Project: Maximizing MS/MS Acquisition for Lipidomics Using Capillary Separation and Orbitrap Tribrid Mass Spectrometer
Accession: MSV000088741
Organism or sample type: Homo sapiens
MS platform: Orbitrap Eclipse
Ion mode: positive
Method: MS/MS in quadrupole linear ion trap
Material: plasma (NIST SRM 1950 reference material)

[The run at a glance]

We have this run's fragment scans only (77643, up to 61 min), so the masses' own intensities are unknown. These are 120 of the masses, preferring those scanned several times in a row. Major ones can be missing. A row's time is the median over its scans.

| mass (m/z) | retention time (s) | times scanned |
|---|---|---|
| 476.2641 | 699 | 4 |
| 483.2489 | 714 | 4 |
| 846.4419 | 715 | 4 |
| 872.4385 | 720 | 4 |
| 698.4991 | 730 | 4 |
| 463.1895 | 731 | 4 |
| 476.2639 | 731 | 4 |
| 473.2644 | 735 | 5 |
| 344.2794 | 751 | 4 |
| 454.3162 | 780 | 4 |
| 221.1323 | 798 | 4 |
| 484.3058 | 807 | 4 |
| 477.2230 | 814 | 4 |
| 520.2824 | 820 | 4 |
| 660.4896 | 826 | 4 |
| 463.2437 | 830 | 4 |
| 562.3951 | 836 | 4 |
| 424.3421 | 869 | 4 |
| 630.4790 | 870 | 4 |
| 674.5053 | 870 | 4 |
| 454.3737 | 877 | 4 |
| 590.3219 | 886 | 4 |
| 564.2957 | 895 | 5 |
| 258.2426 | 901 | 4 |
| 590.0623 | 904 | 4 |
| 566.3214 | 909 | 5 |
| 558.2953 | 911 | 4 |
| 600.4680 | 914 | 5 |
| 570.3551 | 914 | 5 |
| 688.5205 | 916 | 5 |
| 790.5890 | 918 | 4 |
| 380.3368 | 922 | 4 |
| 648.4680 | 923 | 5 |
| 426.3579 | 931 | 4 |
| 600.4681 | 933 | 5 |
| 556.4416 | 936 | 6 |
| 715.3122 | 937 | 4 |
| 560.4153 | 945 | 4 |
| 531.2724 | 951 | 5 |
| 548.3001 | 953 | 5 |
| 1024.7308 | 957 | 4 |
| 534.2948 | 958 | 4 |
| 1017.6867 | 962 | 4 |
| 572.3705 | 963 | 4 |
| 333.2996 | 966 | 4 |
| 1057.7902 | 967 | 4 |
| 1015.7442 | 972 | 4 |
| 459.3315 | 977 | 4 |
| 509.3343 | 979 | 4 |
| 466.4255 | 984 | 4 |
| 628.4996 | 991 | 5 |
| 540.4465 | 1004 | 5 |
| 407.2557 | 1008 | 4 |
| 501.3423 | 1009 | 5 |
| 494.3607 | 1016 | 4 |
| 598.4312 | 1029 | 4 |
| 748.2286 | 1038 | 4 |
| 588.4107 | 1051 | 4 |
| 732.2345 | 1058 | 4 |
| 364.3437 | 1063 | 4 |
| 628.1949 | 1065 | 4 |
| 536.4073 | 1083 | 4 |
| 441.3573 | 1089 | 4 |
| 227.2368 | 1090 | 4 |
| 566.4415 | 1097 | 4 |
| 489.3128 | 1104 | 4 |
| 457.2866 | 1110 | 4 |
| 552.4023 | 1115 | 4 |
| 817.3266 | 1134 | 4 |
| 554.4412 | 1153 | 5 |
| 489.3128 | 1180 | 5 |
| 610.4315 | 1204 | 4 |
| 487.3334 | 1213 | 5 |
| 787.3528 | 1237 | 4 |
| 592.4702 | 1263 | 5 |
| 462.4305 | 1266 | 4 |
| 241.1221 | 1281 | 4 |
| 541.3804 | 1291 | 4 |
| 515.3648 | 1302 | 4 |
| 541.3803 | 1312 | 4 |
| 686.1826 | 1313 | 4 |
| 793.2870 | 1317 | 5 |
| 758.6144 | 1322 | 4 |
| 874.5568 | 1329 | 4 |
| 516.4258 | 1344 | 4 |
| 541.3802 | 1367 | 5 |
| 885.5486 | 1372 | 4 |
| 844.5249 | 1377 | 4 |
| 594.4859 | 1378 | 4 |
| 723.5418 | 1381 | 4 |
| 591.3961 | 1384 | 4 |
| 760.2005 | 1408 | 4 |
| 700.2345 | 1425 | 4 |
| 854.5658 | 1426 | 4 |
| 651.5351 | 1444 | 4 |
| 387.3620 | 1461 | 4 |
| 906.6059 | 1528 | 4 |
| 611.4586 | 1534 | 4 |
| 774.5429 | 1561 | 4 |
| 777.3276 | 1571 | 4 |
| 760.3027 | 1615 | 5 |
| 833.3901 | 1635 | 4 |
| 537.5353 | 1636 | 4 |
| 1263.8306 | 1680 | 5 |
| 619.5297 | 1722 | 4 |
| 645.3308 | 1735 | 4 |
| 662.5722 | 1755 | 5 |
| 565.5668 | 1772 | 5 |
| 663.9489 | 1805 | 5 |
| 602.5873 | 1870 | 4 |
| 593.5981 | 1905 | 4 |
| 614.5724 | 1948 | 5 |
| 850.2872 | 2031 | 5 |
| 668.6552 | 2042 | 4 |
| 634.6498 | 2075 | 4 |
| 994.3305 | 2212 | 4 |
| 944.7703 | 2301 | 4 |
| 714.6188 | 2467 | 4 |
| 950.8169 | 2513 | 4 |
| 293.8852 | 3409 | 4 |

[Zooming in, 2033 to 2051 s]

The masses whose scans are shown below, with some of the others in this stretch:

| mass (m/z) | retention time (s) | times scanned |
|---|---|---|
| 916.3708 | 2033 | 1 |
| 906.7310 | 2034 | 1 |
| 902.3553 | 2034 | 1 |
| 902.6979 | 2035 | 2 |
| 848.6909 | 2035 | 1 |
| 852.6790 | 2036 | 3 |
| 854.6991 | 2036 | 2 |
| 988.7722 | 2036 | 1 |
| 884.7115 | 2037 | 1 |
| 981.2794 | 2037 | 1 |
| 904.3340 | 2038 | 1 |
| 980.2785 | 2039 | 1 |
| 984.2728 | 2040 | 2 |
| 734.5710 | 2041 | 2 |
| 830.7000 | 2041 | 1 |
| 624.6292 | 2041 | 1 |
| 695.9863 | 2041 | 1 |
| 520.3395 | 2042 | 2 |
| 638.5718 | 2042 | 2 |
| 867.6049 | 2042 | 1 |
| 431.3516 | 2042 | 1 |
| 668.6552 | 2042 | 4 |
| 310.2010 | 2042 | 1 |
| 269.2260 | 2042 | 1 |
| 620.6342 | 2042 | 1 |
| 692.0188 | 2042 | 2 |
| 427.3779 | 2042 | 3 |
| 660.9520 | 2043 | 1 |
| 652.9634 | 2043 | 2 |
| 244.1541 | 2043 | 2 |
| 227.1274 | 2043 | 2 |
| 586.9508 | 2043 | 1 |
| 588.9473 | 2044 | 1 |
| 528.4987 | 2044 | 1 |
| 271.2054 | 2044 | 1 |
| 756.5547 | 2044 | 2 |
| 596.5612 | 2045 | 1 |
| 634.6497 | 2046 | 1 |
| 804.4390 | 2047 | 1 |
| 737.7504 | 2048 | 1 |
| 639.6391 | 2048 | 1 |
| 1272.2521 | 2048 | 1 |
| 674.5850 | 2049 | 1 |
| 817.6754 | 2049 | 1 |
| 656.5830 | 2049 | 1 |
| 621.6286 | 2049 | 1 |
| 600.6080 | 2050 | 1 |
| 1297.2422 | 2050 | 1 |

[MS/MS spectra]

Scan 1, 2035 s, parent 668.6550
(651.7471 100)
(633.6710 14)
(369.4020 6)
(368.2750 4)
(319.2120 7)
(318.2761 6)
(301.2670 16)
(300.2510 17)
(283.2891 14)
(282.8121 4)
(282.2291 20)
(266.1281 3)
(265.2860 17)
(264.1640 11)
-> Ion formula C42H86NO4+; adduct and structure open. This scan alone may not settle the call. Some main peaks are unassigned, so the spectrum may be mixed.

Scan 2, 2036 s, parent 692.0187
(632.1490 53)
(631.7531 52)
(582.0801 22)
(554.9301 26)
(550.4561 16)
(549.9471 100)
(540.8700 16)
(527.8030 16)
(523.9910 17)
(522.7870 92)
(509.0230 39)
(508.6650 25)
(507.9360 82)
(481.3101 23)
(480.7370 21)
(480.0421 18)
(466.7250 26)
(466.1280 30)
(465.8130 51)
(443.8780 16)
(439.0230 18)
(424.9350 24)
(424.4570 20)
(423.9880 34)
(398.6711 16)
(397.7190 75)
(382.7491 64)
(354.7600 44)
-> Reads as inorganic or metal-containing ion.

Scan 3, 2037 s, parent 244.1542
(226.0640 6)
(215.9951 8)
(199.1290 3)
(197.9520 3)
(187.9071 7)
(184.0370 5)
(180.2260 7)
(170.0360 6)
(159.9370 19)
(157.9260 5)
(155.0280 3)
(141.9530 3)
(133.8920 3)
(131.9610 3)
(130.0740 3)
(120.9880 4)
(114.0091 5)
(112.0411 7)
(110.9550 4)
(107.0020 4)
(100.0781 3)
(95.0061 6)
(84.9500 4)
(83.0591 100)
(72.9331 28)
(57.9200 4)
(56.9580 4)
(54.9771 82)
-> Tentative composition C12H22NO4+. This scan alone may not settle the call.

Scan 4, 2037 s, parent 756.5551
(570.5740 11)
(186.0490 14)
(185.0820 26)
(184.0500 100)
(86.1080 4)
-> Tentative composition C42H79NO8P+. This scan alone may not settle the call.

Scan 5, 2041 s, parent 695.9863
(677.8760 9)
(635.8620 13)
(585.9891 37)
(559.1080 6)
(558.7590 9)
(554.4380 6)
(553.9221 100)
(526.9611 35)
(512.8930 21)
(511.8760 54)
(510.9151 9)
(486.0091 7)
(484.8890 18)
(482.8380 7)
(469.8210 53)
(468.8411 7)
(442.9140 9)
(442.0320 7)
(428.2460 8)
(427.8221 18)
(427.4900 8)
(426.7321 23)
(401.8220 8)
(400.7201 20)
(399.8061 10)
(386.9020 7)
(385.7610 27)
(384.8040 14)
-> Reads as inorganic or metal-containing ion.

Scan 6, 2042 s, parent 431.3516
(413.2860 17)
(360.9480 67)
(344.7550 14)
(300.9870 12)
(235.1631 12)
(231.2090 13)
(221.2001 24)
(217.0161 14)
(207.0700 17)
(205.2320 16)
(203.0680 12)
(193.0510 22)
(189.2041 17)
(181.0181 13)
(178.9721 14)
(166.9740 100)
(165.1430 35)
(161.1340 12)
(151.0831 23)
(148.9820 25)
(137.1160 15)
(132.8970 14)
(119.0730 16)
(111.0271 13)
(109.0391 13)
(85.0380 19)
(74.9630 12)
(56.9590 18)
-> Formula: undetermined. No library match.

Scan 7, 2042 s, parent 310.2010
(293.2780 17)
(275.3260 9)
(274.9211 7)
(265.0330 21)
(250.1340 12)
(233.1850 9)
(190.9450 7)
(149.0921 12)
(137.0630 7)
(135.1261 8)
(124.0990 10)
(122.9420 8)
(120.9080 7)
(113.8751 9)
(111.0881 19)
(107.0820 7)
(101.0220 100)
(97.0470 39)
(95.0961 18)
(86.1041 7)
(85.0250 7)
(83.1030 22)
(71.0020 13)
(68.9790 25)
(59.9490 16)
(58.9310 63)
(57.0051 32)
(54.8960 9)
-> Tentative composition C17H28NO4+. Some main peaks are unassigned, so the spectrum may be mixed.

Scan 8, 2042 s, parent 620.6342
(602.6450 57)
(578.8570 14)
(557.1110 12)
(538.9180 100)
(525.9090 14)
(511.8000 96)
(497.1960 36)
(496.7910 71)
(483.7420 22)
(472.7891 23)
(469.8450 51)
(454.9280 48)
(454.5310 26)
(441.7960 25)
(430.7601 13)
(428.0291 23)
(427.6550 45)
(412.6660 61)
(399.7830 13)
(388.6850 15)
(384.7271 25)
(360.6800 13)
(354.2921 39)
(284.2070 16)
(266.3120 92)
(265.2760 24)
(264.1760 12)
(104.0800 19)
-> Reads as inorganic or metal-containing ion.

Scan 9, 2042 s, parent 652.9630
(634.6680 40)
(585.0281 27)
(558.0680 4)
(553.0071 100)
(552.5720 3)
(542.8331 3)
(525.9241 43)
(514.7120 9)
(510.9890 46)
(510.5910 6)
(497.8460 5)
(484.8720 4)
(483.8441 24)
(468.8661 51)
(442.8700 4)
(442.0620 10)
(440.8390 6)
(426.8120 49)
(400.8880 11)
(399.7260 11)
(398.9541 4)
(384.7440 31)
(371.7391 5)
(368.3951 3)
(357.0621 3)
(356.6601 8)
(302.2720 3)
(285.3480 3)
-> Reads as inorganic or metal-containing ion.

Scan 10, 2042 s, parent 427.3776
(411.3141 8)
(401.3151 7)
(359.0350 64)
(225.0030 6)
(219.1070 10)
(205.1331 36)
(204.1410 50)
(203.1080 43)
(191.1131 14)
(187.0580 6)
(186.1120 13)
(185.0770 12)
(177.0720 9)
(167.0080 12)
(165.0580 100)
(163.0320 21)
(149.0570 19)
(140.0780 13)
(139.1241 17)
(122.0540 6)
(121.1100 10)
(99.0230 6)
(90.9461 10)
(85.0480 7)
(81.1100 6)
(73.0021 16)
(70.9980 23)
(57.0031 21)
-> Tentative composition C26H51O4+. This scan alone may not settle the call. Some main peaks are unassigned, so the spectrum may be mixed.

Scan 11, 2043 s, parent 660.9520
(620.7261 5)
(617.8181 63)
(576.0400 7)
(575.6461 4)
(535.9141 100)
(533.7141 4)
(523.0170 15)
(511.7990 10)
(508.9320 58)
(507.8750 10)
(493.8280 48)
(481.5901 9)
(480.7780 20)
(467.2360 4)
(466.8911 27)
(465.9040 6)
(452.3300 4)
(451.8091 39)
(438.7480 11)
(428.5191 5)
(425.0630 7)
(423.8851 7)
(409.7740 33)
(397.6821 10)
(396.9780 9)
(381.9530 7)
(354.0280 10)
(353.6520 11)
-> Reads as inorganic or metal-containing ion.

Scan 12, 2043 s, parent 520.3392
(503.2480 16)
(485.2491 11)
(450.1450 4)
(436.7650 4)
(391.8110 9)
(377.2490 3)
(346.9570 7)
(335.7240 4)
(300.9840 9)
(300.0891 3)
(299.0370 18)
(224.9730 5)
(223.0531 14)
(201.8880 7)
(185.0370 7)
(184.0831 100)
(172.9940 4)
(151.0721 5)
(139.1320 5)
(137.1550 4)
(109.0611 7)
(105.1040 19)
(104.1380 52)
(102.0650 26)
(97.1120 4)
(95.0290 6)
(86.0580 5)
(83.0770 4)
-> Ion formula C26H51NO7P+; adduct and structure open. This scan alone may not settle the call. Some main peaks are unassigned, so the spectrum may be mixed.

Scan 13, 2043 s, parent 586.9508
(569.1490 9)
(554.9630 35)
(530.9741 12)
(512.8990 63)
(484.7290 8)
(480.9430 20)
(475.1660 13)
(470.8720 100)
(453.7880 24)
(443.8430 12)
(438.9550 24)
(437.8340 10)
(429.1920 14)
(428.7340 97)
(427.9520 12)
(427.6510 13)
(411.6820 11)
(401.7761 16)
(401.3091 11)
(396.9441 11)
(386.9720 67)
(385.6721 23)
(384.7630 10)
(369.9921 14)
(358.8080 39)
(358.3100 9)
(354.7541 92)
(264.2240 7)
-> Reads as inorganic or metal-containing ion.

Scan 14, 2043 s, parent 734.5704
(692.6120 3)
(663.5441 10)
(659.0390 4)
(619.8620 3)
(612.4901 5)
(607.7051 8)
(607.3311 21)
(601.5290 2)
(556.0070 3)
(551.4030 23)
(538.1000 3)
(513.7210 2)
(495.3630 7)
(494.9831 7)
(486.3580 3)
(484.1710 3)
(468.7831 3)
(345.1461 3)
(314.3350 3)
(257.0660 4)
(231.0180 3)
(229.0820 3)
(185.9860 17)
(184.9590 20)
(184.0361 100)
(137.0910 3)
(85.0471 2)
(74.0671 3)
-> Tentative composition C40H81NO8P+. Likely class: Glycerophospholipids.
Peaks: 184.0361 C4H11NO5P+

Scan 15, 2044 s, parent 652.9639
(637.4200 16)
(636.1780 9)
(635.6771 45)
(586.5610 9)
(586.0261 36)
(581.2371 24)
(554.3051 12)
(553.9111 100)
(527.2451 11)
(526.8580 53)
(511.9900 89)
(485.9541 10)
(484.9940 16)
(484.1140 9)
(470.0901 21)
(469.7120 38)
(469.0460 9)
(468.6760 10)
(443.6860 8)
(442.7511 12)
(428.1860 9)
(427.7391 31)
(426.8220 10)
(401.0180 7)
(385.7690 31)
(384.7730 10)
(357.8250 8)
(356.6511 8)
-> Reads as inorganic or metal-containing ion. This scan alone may not settle the call.

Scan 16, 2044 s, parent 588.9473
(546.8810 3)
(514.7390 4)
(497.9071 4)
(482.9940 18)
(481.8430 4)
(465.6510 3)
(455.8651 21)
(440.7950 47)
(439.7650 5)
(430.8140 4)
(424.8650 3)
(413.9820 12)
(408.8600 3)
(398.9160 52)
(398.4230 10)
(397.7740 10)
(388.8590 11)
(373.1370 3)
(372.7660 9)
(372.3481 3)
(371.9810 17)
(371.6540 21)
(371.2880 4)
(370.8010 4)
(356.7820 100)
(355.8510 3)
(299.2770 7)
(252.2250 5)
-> Reads as inorganic or metal-containing ion.

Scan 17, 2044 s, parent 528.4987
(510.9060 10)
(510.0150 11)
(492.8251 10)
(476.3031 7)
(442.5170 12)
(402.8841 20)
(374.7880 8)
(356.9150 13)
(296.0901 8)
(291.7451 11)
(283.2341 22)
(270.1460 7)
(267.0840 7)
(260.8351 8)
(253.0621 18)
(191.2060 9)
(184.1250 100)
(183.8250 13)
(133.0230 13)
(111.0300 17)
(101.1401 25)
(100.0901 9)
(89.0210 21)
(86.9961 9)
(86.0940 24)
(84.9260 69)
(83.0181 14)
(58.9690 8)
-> Tentative composition C32H66NO4+.

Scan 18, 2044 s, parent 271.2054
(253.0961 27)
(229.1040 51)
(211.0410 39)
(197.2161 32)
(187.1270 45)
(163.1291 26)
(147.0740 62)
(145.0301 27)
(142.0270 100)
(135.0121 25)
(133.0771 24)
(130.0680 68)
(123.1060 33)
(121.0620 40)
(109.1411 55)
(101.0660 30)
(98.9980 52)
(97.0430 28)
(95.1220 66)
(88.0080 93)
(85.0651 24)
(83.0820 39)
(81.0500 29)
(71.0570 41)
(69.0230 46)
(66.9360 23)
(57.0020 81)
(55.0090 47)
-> Formula: undetermined. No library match.

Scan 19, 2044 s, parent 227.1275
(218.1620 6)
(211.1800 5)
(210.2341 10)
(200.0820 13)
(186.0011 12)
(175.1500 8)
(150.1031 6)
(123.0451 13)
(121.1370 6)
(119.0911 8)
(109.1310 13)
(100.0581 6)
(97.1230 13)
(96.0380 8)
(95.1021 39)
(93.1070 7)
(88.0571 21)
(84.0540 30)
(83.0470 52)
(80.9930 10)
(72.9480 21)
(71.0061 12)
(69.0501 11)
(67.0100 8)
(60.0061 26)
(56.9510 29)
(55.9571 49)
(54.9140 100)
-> Ion formula C12H19O4+; adduct and structure open. This scan alone may not settle the call. Some main peaks are unassigned, so the spectrum may be mixed.

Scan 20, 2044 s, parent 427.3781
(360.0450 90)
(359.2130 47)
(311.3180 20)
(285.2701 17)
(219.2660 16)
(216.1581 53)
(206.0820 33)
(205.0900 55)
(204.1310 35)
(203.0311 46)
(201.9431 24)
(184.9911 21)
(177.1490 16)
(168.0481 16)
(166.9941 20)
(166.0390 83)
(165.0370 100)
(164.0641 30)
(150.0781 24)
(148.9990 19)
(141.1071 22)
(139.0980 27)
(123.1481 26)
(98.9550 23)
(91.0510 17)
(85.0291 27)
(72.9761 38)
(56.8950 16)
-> Ion formula C26H51O4+; adduct and structure open. This scan alone may not settle the call. Some main peaks are unassigned, so the spectrum may be mixed.

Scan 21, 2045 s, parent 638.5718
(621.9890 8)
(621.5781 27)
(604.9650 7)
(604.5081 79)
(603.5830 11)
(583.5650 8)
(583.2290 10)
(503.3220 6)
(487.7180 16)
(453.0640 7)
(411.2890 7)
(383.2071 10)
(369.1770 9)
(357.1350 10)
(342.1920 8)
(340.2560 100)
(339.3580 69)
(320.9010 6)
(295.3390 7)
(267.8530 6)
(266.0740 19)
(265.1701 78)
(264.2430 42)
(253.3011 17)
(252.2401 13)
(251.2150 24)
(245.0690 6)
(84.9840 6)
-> Tentative composition C39H76NO5+. This scan alone may not settle the call. Some main peaks are unassigned, so the spectrum may be mixed.

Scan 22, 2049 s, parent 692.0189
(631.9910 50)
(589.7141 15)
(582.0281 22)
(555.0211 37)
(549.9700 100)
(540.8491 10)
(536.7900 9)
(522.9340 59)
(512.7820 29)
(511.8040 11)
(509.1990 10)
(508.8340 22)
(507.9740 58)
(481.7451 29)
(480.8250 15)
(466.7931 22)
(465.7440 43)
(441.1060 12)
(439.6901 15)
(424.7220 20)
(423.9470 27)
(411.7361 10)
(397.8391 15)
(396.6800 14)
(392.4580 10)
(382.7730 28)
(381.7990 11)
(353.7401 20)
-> Reads as inorganic or metal-containing ion.

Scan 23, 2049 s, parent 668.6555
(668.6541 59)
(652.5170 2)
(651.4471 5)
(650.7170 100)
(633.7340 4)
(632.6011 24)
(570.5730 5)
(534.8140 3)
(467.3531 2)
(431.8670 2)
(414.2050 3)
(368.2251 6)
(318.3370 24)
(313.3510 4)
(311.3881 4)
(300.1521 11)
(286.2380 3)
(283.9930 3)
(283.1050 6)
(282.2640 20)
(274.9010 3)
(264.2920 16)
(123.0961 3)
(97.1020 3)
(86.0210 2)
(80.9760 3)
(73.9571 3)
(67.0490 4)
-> Tentative composition C42H86NO4+. This scan alone may not settle the call. Some main peaks are unassigned, so the spectrum may be mixed.

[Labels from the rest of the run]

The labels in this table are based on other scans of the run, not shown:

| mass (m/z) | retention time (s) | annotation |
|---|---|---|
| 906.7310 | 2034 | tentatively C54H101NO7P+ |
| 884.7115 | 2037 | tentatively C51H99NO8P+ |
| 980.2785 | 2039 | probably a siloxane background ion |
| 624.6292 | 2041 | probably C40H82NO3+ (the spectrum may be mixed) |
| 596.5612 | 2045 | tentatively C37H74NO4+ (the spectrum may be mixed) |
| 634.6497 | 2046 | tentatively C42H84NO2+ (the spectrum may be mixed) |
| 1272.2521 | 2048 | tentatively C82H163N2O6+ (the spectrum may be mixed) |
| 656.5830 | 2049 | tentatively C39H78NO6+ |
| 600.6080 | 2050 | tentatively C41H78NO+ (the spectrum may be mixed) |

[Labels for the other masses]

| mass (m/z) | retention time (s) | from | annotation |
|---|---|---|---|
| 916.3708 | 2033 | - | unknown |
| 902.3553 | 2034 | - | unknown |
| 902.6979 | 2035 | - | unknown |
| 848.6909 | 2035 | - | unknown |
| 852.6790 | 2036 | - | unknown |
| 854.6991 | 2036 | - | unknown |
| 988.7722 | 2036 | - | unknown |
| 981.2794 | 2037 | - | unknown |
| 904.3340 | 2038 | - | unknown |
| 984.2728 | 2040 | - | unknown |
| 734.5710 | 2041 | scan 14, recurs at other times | tentatively C40H81NO8P+ (perhaps background, or a peak's tail) |
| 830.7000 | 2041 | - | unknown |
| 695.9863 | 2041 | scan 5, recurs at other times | probably an inorganic or metal-containing ion (perhaps background, or a peak's tail) |
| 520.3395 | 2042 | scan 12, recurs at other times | probably C26H51NO7P+ (the spectrum may be mixed) (perhaps background, or a peak's tail) |
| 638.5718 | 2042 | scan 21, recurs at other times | tentatively C39H76NO5+ (the spectrum may be mixed) (perhaps background, or a peak's tail) |
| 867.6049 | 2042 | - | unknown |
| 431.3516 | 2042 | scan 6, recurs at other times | unknown (perhaps background, or a peak's tail) |
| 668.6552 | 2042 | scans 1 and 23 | probably C42H86NO4+ (the spectrum may be mixed) |
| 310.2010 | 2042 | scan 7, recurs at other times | tentatively C17H28NO4+ (the spectrum may be mixed) (perhaps background, or a peak's tail) |
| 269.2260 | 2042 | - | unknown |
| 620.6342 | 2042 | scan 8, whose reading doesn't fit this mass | unknown |
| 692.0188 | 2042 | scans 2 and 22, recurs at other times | probably an inorganic or metal-containing ion (perhaps background, or a peak's tail) |
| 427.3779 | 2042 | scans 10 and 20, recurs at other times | tentatively C26H51O4+ (the spectrum may be mixed) (perhaps background, or a peak's tail) |
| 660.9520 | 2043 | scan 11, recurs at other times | probably an inorganic or metal-containing ion (perhaps background, or a peak's tail) |
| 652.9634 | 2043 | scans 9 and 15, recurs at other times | probably an inorganic or metal-containing ion (perhaps background, or a peak's tail) |
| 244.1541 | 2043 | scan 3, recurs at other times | tentatively C12H22NO4+ (perhaps background, or a peak's tail) |
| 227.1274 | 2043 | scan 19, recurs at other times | probably C12H19O4+ (the spectrum may be mixed) (perhaps background, or a peak's tail) |
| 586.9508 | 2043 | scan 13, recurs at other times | probably an inorganic or metal-containing ion (perhaps background, or a peak's tail) |
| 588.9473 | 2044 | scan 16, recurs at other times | probably an inorganic or metal-containing ion (perhaps background, or a peak's tail) |
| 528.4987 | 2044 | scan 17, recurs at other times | tentatively C32H66NO4+ (perhaps background, or a peak's tail) |
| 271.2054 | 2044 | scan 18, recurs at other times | unknown (perhaps background, or a peak's tail) |
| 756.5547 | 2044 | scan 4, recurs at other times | tentatively C42H79NO8P+ (perhaps background, or a peak's tail) |
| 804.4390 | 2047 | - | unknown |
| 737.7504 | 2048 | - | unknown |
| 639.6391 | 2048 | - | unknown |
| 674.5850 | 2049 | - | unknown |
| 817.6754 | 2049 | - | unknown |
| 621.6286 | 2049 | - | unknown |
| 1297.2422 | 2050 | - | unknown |